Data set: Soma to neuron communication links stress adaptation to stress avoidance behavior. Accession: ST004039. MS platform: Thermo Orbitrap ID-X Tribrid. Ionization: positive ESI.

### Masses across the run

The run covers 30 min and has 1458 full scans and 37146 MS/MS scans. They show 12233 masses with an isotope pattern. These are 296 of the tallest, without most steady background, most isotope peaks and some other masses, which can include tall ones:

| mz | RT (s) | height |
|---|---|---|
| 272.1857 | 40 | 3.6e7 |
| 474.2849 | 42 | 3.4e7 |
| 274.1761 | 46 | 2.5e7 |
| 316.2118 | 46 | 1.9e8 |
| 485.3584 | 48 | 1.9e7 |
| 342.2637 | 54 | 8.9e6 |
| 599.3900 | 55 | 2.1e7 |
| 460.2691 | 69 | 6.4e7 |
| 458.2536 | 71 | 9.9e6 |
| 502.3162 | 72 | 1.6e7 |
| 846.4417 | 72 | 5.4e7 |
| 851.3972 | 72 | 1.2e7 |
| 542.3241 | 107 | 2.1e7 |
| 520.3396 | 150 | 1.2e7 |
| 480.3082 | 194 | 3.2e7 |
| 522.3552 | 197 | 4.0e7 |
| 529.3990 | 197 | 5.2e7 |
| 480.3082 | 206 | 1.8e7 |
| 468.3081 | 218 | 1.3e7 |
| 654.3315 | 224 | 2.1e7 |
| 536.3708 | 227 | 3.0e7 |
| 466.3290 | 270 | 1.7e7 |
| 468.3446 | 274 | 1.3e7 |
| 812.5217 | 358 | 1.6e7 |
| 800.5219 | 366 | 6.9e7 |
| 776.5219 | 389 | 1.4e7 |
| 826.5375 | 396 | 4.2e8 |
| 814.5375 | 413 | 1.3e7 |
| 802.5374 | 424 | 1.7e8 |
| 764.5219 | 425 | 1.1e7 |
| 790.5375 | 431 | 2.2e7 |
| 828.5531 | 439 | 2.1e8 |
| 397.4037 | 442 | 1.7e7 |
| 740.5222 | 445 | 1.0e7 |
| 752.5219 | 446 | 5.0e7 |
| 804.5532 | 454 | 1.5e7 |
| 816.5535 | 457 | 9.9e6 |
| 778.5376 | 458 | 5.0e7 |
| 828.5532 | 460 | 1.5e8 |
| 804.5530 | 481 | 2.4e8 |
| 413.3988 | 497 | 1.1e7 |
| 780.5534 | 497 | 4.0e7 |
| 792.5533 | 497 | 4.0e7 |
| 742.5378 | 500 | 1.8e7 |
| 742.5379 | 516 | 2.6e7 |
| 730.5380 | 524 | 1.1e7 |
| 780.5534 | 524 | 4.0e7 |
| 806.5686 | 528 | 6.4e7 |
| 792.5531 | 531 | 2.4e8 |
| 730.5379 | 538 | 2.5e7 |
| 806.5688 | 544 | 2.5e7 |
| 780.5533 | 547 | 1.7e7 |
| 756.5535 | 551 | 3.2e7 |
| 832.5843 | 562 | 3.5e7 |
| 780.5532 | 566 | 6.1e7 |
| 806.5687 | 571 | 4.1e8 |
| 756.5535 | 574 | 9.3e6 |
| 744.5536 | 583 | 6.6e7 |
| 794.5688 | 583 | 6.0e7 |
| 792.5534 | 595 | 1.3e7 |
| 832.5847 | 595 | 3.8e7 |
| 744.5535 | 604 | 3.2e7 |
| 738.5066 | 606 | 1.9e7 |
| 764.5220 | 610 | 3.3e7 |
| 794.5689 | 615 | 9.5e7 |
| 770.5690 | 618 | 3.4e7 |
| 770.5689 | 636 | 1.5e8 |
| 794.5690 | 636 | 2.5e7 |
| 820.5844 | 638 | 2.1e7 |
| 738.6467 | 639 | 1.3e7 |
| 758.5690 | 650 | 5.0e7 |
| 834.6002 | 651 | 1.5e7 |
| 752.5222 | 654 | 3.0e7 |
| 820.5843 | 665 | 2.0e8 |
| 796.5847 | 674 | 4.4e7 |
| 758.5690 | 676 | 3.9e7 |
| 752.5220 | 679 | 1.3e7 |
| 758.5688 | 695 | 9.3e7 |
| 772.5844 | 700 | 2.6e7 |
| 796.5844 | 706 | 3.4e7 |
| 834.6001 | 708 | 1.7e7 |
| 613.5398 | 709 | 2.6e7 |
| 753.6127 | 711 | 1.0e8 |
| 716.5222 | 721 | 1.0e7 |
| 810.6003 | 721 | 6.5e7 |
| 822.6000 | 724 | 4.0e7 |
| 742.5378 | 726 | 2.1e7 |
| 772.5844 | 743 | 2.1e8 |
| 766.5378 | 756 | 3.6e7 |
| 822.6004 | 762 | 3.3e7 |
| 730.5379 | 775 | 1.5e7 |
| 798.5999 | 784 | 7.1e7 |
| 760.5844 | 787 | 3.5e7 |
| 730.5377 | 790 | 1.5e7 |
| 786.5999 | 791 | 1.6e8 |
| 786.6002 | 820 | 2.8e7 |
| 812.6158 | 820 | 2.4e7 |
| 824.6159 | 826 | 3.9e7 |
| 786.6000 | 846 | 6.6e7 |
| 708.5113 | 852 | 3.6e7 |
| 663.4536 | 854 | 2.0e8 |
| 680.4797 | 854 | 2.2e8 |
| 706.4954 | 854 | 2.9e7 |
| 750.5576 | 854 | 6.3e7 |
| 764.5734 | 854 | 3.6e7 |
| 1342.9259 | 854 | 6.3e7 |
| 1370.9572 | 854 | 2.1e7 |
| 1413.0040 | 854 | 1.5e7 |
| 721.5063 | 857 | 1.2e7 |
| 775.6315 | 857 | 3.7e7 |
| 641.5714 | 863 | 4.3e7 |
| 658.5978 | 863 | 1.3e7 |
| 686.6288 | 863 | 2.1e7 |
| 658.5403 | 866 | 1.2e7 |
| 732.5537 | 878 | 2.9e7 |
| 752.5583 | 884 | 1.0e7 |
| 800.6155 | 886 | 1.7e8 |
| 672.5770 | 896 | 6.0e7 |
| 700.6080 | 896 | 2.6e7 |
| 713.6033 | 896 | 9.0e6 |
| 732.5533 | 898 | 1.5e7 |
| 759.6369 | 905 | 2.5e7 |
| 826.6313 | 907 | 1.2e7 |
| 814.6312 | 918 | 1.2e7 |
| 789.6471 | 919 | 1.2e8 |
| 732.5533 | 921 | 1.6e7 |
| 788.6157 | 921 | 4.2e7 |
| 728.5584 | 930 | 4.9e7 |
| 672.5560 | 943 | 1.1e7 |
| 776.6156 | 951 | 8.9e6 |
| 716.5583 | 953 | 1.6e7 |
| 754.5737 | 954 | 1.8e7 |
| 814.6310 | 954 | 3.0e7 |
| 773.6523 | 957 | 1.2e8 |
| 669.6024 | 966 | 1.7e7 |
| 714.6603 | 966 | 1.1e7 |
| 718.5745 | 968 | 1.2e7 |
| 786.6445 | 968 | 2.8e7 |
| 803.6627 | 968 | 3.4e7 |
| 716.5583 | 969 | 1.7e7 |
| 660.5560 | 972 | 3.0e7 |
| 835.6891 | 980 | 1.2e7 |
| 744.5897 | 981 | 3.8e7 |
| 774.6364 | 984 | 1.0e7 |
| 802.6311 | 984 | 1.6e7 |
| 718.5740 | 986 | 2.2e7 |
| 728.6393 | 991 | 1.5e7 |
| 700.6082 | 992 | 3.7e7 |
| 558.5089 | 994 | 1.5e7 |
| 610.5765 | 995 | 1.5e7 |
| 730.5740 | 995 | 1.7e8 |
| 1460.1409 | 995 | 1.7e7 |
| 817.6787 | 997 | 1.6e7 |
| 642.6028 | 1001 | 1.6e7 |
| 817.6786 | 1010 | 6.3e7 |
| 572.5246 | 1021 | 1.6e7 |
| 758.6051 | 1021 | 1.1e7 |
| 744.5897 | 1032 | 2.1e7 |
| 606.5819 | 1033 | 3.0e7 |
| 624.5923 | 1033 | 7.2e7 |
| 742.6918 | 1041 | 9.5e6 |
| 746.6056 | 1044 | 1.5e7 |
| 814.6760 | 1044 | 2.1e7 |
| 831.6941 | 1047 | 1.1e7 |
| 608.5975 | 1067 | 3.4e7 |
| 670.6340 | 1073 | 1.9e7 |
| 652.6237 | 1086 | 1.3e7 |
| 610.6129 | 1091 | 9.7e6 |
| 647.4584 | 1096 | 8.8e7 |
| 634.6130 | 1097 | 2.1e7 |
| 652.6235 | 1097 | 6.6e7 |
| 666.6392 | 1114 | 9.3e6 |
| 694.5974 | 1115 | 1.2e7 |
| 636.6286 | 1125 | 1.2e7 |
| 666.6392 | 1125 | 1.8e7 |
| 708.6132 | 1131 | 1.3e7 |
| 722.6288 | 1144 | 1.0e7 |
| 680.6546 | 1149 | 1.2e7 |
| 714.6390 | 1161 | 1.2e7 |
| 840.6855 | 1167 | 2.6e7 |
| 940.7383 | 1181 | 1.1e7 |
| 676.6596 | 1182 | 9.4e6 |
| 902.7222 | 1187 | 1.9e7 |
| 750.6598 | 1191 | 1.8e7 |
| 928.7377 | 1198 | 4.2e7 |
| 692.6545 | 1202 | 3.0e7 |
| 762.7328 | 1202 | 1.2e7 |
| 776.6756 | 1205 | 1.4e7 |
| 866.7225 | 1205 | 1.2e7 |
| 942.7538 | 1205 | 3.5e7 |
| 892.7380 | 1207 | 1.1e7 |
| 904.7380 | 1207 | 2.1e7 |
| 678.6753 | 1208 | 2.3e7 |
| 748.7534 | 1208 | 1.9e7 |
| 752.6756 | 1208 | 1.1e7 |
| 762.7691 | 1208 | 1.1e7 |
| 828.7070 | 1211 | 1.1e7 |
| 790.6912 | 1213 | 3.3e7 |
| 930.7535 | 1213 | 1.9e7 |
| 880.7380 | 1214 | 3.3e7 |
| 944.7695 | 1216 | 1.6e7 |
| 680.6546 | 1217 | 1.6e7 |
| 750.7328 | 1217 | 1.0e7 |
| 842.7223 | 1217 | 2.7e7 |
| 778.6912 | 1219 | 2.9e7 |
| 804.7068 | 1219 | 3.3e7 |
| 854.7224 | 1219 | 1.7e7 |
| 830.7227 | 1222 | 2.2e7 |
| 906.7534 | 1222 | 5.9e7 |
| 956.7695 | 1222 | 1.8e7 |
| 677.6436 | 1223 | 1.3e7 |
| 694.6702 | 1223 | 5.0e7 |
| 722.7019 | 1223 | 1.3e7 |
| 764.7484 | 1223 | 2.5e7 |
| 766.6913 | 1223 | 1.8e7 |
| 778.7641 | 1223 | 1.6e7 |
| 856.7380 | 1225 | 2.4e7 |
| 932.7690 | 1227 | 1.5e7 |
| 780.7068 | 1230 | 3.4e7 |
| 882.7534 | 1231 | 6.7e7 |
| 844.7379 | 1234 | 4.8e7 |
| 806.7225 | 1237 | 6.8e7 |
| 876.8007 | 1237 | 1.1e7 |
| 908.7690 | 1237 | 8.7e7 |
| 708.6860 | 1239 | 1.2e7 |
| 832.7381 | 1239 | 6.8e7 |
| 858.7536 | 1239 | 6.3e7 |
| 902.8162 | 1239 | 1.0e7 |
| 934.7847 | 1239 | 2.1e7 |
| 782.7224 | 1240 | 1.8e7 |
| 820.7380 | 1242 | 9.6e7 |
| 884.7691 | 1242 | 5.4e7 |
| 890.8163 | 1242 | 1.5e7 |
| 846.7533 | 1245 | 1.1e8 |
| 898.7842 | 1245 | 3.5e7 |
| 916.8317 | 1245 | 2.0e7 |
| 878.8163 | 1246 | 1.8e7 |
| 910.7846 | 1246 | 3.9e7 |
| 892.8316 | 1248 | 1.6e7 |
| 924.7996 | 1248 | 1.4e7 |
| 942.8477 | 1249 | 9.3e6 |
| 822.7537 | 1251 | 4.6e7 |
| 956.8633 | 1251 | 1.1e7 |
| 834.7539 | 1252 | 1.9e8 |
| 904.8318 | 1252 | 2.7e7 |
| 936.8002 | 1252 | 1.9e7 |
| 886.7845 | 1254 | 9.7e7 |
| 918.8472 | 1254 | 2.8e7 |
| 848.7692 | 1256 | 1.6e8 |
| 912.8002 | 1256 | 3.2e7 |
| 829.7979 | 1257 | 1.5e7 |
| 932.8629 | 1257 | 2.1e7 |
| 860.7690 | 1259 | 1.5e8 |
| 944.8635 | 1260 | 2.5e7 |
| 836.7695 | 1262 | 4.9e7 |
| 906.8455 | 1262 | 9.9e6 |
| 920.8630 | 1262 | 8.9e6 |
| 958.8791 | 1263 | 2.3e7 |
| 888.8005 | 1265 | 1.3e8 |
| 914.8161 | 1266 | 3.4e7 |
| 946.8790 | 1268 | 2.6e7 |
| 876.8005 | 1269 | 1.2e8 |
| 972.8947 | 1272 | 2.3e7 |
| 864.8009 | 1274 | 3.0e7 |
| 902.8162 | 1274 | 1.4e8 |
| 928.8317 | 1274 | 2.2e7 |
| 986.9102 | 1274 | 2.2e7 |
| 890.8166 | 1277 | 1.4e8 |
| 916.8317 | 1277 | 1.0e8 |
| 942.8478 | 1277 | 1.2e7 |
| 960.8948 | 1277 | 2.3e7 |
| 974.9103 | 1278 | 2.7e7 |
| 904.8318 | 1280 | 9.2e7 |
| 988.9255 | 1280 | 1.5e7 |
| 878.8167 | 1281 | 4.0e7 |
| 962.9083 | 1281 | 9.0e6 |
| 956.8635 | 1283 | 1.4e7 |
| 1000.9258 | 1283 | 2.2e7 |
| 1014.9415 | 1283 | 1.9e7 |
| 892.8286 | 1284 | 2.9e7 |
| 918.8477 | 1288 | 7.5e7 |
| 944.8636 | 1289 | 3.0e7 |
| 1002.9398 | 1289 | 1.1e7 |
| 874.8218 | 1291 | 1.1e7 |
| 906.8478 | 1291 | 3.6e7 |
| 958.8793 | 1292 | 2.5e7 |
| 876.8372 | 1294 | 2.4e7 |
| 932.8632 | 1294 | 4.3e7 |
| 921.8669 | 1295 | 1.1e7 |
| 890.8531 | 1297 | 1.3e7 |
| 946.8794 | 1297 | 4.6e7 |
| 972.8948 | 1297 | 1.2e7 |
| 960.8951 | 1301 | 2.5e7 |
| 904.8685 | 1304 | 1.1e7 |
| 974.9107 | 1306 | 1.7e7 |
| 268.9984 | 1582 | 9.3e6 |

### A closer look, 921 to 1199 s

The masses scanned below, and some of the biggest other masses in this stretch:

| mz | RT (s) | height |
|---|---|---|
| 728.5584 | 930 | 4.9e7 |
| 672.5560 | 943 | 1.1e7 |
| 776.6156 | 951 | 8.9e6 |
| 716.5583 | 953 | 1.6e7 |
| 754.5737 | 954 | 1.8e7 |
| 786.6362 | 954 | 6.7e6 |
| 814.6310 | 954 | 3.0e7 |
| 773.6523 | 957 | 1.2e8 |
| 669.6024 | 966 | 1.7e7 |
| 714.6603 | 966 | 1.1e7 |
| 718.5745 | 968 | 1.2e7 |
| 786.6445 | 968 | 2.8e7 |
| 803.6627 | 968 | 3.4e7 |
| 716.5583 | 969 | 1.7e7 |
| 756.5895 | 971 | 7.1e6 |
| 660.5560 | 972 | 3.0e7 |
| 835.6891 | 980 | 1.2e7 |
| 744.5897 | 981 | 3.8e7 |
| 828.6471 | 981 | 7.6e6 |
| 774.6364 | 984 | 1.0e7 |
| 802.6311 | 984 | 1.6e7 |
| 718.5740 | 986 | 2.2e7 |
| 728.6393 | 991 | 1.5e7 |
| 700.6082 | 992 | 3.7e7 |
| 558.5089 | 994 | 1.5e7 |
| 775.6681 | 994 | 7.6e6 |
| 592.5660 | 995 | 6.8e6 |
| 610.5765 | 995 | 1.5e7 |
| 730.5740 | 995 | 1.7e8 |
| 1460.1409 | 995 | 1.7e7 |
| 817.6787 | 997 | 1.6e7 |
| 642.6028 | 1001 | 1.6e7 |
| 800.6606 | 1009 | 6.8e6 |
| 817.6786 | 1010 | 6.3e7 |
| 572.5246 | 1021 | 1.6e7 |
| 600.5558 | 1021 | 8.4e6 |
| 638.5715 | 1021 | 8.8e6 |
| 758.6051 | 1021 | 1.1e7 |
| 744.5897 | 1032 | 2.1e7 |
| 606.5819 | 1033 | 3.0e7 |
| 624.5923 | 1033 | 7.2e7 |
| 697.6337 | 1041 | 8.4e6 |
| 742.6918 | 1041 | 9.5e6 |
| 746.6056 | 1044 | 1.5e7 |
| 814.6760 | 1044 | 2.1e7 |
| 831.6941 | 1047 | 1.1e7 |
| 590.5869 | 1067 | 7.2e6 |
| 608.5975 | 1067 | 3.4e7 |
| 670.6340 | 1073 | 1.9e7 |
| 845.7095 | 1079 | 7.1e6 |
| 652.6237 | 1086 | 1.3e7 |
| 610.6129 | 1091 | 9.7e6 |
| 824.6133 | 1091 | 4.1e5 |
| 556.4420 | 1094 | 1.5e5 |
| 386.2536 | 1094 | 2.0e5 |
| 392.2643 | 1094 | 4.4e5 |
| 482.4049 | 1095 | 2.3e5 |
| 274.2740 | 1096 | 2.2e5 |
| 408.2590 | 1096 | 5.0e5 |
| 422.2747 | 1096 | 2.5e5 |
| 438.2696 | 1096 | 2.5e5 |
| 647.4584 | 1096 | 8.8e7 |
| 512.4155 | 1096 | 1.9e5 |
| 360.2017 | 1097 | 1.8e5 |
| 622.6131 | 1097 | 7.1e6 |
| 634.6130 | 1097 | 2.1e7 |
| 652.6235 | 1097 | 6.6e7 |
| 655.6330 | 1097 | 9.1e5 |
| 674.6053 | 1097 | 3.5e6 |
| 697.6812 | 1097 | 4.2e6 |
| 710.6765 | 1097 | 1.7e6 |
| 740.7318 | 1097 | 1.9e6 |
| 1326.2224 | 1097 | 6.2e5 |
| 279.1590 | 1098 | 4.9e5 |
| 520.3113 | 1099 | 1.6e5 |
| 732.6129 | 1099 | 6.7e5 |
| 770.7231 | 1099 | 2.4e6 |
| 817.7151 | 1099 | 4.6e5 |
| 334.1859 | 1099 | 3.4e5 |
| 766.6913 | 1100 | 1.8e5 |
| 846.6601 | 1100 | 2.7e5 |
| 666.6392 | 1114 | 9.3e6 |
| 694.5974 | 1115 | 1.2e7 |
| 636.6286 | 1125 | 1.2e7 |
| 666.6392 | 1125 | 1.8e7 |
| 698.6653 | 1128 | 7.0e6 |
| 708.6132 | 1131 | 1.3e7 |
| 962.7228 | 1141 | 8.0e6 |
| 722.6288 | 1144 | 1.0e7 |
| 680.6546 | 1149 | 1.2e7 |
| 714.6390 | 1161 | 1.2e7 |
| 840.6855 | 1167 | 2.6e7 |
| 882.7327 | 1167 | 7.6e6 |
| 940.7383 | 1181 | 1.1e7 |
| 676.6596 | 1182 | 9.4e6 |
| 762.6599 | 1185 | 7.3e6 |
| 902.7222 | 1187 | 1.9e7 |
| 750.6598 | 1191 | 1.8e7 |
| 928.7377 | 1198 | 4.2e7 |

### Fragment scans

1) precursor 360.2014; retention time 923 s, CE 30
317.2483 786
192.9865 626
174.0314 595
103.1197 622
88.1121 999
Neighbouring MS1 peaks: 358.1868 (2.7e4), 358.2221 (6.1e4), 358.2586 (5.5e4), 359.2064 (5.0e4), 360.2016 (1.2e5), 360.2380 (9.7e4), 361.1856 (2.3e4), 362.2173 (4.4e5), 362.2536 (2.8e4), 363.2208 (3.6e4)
Ion formula probably C17H30NO7+. This ion alone may not settle the call. Some main peaks are unassigned, so the spectrum may be mixed.

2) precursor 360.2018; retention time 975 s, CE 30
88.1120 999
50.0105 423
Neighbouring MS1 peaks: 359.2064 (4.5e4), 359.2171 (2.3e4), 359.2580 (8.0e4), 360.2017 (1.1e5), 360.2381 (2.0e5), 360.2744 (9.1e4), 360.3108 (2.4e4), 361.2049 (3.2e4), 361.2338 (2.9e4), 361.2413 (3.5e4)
Ion formula probably C17H30NO7+. This ion alone may not settle the call. Confidence 0.64. The spectrum may be mixed.
Fragment ions:
  88.1120 = C5H14N+

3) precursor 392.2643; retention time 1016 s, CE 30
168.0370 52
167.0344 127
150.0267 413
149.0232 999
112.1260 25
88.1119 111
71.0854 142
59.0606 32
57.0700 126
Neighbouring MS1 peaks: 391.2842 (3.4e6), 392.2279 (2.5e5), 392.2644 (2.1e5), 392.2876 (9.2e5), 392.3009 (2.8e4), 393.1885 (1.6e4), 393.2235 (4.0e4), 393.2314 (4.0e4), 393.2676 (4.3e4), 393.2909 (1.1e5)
Ion formula probably C19H38NO7+. This ion alone may not settle the call. Confidence 0.72. The spectrum may be mixed.
Fragment ions:
  167.0344 = C8H7O4+
  149.0232 = C8H5O3+
  88.1119 = C5H14N+
  71.0854 = C5H11+
  57.0700 = C4H9+

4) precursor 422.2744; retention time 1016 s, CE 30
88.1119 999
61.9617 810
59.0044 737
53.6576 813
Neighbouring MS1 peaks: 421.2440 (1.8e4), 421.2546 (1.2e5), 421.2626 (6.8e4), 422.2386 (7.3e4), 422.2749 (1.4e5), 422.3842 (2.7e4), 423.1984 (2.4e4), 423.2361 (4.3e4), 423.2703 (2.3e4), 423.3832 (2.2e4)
Ion formula probably C20H40NO8+. This ion alone may not settle the call. Some main peaks are unassigned, so the spectrum may be mixed.

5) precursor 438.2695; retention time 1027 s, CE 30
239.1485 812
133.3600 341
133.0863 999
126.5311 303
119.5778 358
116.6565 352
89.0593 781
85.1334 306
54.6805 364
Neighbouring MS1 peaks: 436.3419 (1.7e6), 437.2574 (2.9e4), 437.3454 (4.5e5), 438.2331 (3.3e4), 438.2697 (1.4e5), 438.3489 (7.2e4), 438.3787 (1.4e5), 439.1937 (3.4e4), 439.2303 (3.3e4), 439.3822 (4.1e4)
Ion formula probably C20H40NO9+. This spectrum alone may not be enough to confirm it. Confidence 0.77. The spectrum may be mixed.
Fragment ions:
  239.1485 = C10H23O6+
  133.0863 = C6H13O3+
  89.0593 = C4H9O2+

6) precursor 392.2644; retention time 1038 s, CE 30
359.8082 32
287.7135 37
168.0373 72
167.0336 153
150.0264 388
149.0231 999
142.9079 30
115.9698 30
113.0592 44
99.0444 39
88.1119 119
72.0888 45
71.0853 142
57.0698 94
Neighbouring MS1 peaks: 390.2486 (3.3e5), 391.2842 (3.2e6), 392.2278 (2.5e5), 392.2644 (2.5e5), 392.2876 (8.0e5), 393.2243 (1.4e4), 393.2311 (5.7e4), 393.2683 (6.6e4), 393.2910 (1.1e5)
Ion formula probably C19H38NO7+. This ion alone may not settle the call. Confidence 0.56. The spectrum may be mixed.
Fragment ions:
  167.0336 = C8H7O4+
  149.0231 = C8H5O3+
  113.0592 = C6H9O2+
  88.1119 = C5H14N+
  71.0853 = C5H11+
  57.0698 = C4H9+

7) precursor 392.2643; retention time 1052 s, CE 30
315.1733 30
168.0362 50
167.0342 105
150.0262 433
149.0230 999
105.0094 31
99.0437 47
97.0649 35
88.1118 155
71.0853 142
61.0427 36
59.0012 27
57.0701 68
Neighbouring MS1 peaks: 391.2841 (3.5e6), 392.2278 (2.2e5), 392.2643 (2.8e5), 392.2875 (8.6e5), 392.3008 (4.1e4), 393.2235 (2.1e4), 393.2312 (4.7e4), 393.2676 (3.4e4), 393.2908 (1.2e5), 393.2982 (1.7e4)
Ion formula probably C19H38NO7+. This ion alone may not settle the call. Confidence 0.79. The spectrum may be mixed.
Fragment ions:
  167.0342 = C8H7O4+
  149.0230 = C8H5O3+
  99.0437 = C5H7O2+
  88.1118 = C5H14N+
  71.0853 = C5H11+
  57.0701 = C4H9+

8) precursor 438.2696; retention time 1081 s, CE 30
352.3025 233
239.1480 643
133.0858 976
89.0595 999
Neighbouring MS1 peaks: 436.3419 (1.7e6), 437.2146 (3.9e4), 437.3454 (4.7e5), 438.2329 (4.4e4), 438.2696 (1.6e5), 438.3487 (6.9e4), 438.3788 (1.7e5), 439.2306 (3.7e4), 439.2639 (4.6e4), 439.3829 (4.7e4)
Ion formula probably C20H40NO9+. This spectrum alone may not be enough to confirm it. Confidence 0.80. The spectrum may be mixed.
Fragment ions:
  239.1480 = C10H23O6+
  133.0858 = C6H13O3+
  89.0595 = C4H9O2+

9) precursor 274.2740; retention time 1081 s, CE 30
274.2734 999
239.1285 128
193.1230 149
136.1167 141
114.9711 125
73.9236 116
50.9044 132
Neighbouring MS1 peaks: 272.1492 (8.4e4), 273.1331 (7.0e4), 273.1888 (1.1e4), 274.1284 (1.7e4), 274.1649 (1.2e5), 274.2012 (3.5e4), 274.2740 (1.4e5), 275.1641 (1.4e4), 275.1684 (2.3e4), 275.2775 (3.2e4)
Ion formula probably C16H36NO2+. The spectrum may be mixed.

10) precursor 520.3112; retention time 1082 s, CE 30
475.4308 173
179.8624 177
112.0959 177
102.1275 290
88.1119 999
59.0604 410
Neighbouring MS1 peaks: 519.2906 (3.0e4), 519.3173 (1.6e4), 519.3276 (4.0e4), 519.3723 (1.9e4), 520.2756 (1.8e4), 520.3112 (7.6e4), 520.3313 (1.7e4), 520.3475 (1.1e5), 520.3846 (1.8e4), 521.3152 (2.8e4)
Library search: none. Formula: undetermined. Fragments with one fitting formula: 102.1275 C6H16N+, 88.1119 C5H14N+, 59.0604 C2H7N2+. The spectrum may be mixed.

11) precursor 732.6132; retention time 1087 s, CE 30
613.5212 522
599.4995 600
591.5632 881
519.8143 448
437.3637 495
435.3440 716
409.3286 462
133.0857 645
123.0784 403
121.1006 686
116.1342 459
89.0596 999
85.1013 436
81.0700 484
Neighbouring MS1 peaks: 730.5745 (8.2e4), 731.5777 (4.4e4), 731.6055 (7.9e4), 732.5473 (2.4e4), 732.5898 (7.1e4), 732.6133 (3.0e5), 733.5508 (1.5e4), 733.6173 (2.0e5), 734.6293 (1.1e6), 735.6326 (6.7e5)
Ion formula probably C45H82NO6+. A better scan would help confirm this.

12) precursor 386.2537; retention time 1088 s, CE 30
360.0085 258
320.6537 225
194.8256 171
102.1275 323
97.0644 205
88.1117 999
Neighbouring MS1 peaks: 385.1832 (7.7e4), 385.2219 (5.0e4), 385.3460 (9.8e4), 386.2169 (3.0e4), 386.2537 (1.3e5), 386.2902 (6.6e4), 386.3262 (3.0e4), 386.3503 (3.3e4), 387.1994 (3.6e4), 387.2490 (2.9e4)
Ion formula probably C20H36NO6+. A better scan would help confirm this. Confidence 0.88. The spectrum may be mixed.
Fragment ions:
  102.1275 = C6H16N+
  97.0644 = C6H9O+
  88.1117 = C5H14N+

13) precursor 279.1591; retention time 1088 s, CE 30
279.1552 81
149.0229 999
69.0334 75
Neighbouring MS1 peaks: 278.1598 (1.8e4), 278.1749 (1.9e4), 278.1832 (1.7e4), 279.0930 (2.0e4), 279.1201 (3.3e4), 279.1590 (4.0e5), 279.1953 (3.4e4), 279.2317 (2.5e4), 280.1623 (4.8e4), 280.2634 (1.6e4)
Ion formula C16H23O4+; adduct and structure open. Confidence 0.98. Class: Benzene and substituted derivatives. A better scan would help confirm this.
Possible structures for C16H22O4 [M+H]+ (probability):
  Dibutyl phthalate, CCCCOC(=O)c1ccccc1C(=O)OCCCC: 8%
  Octyl hydrogen phthalate, CCCCCCCCOC(=O)c1ccccc1C(=O)O: 4%
  Diisobutyl phthalate, CC(C)COC(=O)c1ccccc1C(=O)OCC(C)C: 4%
  not listed: 84%
Fragment ions:
  279.1552 = C16H23O4+ (precursor)
  149.0229 = C8H5O3+
  69.0334 = C4H5O+

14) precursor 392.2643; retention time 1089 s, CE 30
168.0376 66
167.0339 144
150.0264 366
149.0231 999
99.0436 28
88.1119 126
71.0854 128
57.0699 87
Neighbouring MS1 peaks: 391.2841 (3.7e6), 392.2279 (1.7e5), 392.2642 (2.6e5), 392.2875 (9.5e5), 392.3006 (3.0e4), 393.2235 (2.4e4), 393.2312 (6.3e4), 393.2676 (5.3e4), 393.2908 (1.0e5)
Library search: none. Formula: undetermined. Fragments with one fitting formula: 88.1119 C5H14N+, 71.0854 C5H11+, 57.0699 C4H9+. The spectrum may be mixed.

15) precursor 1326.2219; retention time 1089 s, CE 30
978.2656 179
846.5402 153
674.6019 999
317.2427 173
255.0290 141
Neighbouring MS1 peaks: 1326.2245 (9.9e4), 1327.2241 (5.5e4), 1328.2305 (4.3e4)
Ion formula probably C82H162N2NaO8+. This ion alone may not settle the call. Some main peaks are unassigned, so the spectrum may be mixed.

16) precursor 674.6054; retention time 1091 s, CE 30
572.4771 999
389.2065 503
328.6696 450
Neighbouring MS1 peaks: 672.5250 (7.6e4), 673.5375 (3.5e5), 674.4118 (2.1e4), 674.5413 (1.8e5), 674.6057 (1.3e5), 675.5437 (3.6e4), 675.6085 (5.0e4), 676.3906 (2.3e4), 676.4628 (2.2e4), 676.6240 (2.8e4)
Likely the lipid Cer 41:1;O3 (C41H81NO4, [M+Na]+). This ion alone may not settle the call. Confidence 0.90. The spectrum may be mixed.

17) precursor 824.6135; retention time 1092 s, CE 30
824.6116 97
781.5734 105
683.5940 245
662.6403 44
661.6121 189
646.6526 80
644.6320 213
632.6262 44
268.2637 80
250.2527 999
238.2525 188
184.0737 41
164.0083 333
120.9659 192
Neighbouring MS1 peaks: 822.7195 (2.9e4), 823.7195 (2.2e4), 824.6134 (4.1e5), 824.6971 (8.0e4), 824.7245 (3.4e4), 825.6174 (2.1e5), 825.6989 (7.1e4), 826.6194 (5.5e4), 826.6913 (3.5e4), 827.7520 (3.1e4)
Ion formula probably C45H88NNaO8P+. Confidence 0.61.
Fragment ions:
  824.6116 = C45H88NNaO8P+ (precursor)
  683.5940 = C43H80NaO4+
  662.6403 = C41H85NNaO3+
  661.6121 = C43H81O4+
  268.2637 = C17H34NO+
  250.2527 = C17H32N+
  238.2525 = C16H32N+
  164.0083 = C2H8NNaO4P+

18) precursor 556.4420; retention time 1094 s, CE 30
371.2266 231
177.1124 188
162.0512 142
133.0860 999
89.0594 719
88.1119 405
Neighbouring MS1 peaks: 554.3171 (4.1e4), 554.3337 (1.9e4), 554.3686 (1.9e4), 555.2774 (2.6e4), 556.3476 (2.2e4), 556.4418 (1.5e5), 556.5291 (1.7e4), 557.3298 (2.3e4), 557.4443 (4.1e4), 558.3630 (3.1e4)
Ion formula C28H62NO9+; adduct and structure open. Confidence 1.00. Class: Organooxygen compounds.
Fragment ions:
  371.2266 = C16H35O9+
  177.1124 = C8H17O4+
  133.0860 = C6H13O3+
  89.0594 = C4H9O2+

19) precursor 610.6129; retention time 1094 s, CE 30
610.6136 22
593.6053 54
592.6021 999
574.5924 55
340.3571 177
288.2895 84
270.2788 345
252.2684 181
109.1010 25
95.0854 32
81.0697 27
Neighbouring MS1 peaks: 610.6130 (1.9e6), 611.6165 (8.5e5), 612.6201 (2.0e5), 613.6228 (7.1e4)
C39H80NO3+; most likely C39H79NO3 as [M+H]+. No structure assigned. Confidence 0.99. Class: Sphingolipids.
Fragment ions:
  610.6136 = C39H80NO3+ (precursor)
  592.6021 = C39H78NO2+ (H2O lost)
  574.5924 = C39H76NO+ (2 H2O lost)
  340.3571 = C22H46NO+
  288.2895 = C17H38NO2+
  270.2788 = C17H36NO+
  252.2684 = C17H34N+

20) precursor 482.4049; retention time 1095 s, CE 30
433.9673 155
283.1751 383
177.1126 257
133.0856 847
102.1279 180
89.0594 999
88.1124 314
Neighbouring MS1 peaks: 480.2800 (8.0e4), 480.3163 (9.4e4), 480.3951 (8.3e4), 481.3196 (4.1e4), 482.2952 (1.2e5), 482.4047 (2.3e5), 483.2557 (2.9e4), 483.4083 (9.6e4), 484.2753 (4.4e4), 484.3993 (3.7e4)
Ion formula C25H56NO7+; adduct and structure open. Confidence 0.98.
Fragment ions:
  283.1751 = C12H27O7+

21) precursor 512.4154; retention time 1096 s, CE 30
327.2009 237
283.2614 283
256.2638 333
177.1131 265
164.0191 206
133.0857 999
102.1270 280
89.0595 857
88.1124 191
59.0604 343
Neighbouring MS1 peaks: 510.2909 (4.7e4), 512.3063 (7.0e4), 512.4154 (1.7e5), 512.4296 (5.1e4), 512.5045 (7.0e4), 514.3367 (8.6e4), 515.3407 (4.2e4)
Ion formula C26H58NO8+; adduct and structure open. Confidence 0.99.
Fragment ions:
  327.2009 = C14H31O8+
  256.2638 = C16H34NO+
  133.0857 = C6H13O3+
  89.0595 = C4H9O2+

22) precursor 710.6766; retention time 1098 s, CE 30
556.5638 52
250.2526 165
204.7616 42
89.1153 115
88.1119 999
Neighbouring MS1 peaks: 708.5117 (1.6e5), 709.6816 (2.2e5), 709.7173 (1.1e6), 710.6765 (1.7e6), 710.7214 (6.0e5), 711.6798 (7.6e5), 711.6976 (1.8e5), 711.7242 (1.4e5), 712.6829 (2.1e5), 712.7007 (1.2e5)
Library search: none. Formula candidates: C43H88N3O4+, score 0.10. Fragments with one fitting formula: 88.1119 C5H14N+.

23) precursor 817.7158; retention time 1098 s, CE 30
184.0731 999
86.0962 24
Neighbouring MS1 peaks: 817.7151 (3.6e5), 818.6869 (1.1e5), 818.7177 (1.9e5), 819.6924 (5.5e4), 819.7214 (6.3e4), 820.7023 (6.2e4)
C47H98N2O6P+; most likely C47H97N2O6P as [M+H]+. No structure assigned. Confidence 0.89. Class: Sphingolipids.
Fragment ions:
  184.0731 = C5H15NO4P+

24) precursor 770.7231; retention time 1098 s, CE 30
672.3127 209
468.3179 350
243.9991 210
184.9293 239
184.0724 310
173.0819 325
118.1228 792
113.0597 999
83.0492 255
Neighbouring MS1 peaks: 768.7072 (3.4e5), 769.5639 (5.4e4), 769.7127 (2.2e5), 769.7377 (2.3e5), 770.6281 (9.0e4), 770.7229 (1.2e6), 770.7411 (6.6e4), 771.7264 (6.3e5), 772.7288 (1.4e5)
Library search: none. Formula: undetermined. Fragments with one fitting formula: 173.0819 C9H9N4+, 118.1228 C6H16NO+, 113.0597 C6H9O2+, 83.0492 C5H7O+.

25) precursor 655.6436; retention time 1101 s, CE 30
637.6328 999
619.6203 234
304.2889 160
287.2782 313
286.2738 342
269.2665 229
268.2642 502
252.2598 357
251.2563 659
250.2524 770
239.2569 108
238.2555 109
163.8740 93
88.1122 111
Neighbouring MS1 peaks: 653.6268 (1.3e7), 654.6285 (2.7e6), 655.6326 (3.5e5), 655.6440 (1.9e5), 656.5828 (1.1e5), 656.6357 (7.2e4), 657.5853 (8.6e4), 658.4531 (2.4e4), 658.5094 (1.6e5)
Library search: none. Formula: undetermined. Mass differences fit H2O to 637.6328. Fragments with one fitting formula: 88.1122 C5H14N+. The spectrum may be mixed.

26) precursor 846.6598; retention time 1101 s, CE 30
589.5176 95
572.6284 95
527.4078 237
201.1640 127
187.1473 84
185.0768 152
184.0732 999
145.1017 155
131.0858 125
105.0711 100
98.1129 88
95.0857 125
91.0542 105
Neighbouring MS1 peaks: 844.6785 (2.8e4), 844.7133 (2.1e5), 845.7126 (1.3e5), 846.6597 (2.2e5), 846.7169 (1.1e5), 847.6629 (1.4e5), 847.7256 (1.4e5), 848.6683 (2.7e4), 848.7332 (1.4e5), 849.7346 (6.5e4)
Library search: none. Formula: undetermined. Fragments with one fitting formula: 95.0857 C7H11+, 91.0542 C7H7+.

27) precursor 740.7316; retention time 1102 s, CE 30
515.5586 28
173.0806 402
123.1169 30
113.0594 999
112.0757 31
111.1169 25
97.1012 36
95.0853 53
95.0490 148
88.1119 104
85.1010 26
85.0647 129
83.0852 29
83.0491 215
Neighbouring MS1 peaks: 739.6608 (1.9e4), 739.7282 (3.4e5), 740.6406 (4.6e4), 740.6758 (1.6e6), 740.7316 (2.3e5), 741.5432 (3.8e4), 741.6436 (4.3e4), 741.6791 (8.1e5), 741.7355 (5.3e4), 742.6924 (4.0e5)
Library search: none. Formula: undetermined. Fragments with one fitting formula: 173.0806 C8H13O4+, 113.0594 C6H9O2+, 95.0853 C7H11+, 95.0490 C6H7O+, 88.1119 C5H14N+, 85.0647 C5H9O+, 83.0491 C5H7O+. The spectrum may be mixed.

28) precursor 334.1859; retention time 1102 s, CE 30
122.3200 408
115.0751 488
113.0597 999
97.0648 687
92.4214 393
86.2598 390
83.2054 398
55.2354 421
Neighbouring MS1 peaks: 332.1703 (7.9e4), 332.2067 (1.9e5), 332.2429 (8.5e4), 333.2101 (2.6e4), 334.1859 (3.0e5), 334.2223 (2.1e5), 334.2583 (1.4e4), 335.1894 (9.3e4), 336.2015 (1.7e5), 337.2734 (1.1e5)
Ion formula C15H28NO7+; adduct and structure open. Confidence 0.96.
Fragment ions:
  115.0751 = C6H11O2+
  113.0597 = C6H9O2+
  97.0648 = C6H9O+

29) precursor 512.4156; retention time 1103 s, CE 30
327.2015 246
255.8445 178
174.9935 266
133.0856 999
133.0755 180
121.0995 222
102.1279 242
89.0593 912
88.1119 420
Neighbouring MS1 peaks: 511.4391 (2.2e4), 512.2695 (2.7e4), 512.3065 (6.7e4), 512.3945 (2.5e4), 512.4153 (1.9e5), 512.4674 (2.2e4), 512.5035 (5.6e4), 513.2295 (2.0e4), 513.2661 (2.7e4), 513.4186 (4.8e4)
Ion formula C26H58NO8+; adduct and structure open. Confidence 0.99.
Fragment ions:
  327.2015 = C14H31O8+
  133.0856 = C6H13O3+
  89.0593 = C4H9O2+

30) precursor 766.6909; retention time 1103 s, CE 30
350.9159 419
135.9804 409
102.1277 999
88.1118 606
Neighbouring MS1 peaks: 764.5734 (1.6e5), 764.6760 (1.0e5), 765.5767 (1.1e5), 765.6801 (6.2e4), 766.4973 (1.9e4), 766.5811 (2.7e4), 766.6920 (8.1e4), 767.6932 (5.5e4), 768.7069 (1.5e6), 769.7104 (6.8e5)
Ion formula probably C47H92NO6+. Confidence 0.88.

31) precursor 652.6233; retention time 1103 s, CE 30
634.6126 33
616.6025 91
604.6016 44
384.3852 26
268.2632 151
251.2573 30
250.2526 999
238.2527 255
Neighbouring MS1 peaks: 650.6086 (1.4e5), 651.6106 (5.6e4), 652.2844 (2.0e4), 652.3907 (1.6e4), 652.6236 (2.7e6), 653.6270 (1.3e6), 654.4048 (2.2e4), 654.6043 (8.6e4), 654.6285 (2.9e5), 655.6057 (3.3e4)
This mass peaks at the same time as that of scan 16, and the two masses fit one molecule, C41H81NO4, as [M+Na]+ there and [M+H]+ here. The ion is then C41H82NO4+.
Fragment ions:
  616.6025 = C41H78NO2+ (2 H2O lost)
  604.6016 = C40H78NO2+ (CH4O2 lost)
  268.2632 = C17H34NO+
  250.2526 = C17H32N+
  238.2527 = C16H32N+

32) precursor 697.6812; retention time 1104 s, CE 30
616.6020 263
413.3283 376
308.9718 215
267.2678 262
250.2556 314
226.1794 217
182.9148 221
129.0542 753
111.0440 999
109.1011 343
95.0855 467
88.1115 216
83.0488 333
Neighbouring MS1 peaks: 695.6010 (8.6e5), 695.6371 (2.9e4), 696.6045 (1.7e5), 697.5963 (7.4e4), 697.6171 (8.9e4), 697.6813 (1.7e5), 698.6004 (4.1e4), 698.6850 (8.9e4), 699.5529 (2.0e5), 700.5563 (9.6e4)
Ion formula probably C43H89N2O4+. A better scan would help confirm this. Confidence 0.78.
Fragment ions:
  616.6020 = C41H78NO2+
  267.2678 = C18H35O+
  226.1794 = C13H24NO2+
  129.0542 = C6H9O3+
  111.0440 = C6H7O2+
  109.1011 = C8H13+
  95.0855 = C7H11+
  88.1115 = C5H14N+
  83.0488 = C5H7O+

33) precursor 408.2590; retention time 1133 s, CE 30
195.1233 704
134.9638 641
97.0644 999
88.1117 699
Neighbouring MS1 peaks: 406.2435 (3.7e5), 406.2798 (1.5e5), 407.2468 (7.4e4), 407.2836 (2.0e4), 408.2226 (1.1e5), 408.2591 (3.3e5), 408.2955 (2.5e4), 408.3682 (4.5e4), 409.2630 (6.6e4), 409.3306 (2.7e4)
Ion formula probably C19H38NO8+. A better scan would help confirm this. Confidence 0.71.
Fragment ions:
  97.0644 = C6H9O+
  88.1117 = C5H14N+

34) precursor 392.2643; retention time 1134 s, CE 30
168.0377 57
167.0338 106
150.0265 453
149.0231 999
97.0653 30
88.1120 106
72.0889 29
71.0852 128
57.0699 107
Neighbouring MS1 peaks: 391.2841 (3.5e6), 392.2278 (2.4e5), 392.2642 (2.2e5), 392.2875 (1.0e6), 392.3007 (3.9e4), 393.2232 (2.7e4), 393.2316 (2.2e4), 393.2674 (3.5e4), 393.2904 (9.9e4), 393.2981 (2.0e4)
Ion formula probably C19H38NO7+. This ion alone may not settle the call. Confidence 0.66. The spectrum may be mixed.
Fragment ions:
  167.0338 = C8H7O4+
  149.0231 = C8H5O3+
  88.1120 = C5H14N+
  71.0852 = C5H11+
  57.0699 = C4H9+

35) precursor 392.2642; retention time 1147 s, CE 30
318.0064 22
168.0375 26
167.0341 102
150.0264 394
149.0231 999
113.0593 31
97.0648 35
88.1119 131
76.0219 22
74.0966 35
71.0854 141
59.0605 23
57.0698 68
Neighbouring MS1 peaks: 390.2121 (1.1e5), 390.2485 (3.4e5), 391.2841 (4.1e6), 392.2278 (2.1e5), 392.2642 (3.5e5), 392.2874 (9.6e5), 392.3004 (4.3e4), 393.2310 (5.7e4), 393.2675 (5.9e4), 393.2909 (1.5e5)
Ion formula probably C19H38NO7+. This ion alone may not settle the call. Confidence 0.81. The spectrum may be mixed.
Fragment ions:
  167.0341 = C8H7O4+
  149.0231 = C8H5O3+
  88.1119 = C5H14N+
  71.0854 = C5H11+
  57.0698 = C4H9+

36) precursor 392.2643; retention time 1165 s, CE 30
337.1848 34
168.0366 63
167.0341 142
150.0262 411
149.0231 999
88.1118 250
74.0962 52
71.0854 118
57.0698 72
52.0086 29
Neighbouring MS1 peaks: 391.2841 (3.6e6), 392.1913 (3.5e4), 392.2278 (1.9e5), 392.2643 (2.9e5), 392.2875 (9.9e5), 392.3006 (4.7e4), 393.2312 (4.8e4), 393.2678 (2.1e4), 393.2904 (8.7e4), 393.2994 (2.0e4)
Ion formula probably C19H38NO7+. This ion alone may not settle the call. Confidence 0.78. The spectrum may be mixed.
Fragment ions:
  167.0341 = C8H7O4+
  149.0231 = C8H5O3+
  88.1118 = C5H14N+
  74.0962 = C4H12N+
  71.0854 = C5H11+
  57.0698 = C4H9+

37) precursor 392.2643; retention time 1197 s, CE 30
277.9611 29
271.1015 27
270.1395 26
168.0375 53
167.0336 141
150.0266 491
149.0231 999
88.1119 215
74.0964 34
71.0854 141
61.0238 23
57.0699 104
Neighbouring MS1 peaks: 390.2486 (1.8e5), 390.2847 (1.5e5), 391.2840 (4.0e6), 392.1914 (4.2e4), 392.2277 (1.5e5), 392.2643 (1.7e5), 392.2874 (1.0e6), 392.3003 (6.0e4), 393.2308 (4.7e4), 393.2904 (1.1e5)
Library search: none. Formula: undetermined. Fragments with one fitting formula: 88.1119 C5H14N+, 71.0854 C5H11+, 57.0699 C4H9+. The spectrum may be mixed.

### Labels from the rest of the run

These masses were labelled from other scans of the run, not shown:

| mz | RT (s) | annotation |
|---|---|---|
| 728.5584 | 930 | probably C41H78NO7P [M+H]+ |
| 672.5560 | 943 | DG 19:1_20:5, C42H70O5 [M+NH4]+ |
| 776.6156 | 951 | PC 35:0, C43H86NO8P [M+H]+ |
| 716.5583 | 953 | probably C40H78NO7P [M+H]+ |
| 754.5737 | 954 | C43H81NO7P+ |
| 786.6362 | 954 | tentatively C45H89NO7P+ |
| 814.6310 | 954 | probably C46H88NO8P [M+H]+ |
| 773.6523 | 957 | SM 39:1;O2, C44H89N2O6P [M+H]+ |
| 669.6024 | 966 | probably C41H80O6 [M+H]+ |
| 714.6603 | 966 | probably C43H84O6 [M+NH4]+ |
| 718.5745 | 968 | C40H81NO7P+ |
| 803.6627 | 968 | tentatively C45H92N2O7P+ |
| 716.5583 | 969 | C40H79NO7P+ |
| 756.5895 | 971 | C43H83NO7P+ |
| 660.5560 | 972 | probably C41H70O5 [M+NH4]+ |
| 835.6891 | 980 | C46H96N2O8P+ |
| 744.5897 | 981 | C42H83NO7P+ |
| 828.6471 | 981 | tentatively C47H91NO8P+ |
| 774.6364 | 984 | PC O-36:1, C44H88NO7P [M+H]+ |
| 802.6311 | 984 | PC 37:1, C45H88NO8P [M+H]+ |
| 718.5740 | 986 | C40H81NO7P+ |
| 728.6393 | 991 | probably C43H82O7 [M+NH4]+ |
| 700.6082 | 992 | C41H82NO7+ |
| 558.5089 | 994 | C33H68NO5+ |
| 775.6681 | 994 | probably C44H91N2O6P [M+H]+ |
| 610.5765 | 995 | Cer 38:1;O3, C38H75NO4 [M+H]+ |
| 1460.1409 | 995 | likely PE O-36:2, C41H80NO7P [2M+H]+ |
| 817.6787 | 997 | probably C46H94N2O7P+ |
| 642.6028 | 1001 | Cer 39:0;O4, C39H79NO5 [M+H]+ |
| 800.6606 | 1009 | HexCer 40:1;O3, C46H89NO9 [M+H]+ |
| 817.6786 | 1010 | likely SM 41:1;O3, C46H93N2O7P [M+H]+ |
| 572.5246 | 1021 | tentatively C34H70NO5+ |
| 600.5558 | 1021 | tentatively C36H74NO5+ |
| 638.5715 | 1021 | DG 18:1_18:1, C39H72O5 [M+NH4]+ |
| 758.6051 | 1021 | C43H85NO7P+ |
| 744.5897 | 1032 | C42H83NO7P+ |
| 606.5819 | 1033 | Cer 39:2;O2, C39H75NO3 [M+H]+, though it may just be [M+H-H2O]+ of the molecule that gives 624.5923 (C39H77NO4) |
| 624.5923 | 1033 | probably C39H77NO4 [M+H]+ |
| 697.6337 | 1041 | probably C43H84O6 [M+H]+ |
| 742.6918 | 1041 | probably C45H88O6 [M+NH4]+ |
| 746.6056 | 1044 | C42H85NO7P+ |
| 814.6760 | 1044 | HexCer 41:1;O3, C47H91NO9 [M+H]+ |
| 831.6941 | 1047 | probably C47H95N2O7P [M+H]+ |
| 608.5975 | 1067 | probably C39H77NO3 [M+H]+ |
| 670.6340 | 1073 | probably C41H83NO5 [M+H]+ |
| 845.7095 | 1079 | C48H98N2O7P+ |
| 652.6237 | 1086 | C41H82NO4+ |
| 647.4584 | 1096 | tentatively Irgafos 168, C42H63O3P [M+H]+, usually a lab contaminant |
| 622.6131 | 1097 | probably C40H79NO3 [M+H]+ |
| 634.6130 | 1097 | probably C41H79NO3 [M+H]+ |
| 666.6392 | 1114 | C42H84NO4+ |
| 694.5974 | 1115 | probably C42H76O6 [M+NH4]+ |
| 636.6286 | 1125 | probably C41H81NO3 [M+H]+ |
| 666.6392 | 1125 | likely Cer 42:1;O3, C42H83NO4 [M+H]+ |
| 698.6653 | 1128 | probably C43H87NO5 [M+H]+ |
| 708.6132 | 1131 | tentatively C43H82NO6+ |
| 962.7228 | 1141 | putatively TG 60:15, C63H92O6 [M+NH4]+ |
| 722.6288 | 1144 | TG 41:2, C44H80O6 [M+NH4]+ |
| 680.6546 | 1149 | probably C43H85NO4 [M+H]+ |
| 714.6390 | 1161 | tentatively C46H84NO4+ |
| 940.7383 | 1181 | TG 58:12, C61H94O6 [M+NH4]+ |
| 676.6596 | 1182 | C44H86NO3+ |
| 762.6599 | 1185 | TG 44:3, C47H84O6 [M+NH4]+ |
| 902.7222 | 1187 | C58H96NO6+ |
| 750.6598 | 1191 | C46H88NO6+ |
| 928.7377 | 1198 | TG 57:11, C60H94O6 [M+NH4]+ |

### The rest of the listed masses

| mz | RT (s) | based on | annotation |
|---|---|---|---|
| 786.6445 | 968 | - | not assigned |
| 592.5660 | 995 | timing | probably [M+H-H2O]+ of the molecule that gives 610.5765 (Cer 38:1;O3) |
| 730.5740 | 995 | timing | probably [M+H]+ of the molecule that gives 1460.1409 (likely PE O-36:2) |
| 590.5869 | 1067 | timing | probably [M+H-H2O]+ of the molecule that gives 608.5975 (C39H77NO3) |
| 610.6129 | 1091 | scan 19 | probably C39H79NO3 [M+H]+ |
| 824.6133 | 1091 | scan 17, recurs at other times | tentatively C45H88NNaO8P+ (perhaps background, or a peak's tail) |
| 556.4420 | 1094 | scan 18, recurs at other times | C28H62NO9+ (perhaps background, or a peak's tail) |
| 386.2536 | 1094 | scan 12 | tentatively C20H36NO6+ (the spectrum may be mixed) |
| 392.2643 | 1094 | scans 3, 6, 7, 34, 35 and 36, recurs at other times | tentatively C19H38NO7+ (the spectrum may be mixed) (perhaps background, or a peak's tail) |
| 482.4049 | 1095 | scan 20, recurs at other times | C25H56NO7+ (perhaps background, or a peak's tail) |
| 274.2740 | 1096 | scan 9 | tentatively C16H36NO2+ (the spectrum may be mixed) |
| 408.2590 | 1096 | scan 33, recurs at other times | tentatively C19H38NO8+ (perhaps background, or a peak's tail) |
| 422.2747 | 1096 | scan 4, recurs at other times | tentatively C20H40NO8+ (the spectrum may be mixed) (perhaps background, or a peak's tail) |
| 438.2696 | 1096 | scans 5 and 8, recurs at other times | tentatively C20H40NO9+ (the spectrum may be mixed) (perhaps background, or a peak's tail) |
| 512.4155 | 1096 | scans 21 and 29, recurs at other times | C26H58NO8+ (perhaps background, or a peak's tail) |
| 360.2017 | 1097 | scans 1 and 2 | tentatively C17H30NO7+ (the spectrum may be mixed) |
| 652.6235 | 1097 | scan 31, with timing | probably [M+H]+ of the molecule that gives 674.6053 (likely Cer 41:1;O3) |
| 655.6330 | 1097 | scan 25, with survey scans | probably an isotope peak of 652.6235 |
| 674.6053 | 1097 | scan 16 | likely Cer 41:1;O3, C41H81NO4 [M+Na]+ (the spectrum may be mixed) |
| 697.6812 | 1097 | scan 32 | tentatively C43H89N2O4+ |
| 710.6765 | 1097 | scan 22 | not assigned |
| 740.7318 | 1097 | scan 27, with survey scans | probably an isotope peak of 739.7283 |
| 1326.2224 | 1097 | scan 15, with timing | probably [2M+Na]+ of the molecule that gives 674.6053 (likely Cer 41:1;O3) |
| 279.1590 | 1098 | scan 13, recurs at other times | probably C16H23O4+ (perhaps background, or a peak's tail) |
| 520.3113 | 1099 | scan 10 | not assigned |
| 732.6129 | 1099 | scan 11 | tentatively C45H82NO6+ |
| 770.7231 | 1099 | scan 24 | not assigned |
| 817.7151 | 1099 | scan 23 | probably C47H97N2O6P [M+H]+ |
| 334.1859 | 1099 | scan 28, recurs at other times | C15H28NO7+ (perhaps background, or a peak's tail) |
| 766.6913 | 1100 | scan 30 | tentatively C47H92NO6+ |
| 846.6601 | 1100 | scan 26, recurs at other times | not assigned (perhaps background, or a peak's tail) |
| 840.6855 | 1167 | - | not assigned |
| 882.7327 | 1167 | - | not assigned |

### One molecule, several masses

- At 995 s, 2 masses probably come from one molecule, Cer 38:1;O3 (C38H75NO4): 610.5765 [M+H]+ and 592.5660 [M+H-H2O]+.
- At 995 s, 2 masses probably come from one molecule, likely PE O-36:2 (C41H80NO7P): 1460.1409 [2M+H]+ and 730.5740 [M+H]+.
- At 1067 s, 2 masses probably come from one molecule, C39H77NO3: 608.5975 [M+H]+ and 590.5869 [M+H-H2O]+.
- At 1097 s, 3 masses probably come from one molecule, likely Cer 41:1;O3 (C41H81NO4): 674.6053 [M+Na]+, 652.6235 [M+H]+ and 1326.2224 [2M+Na]+.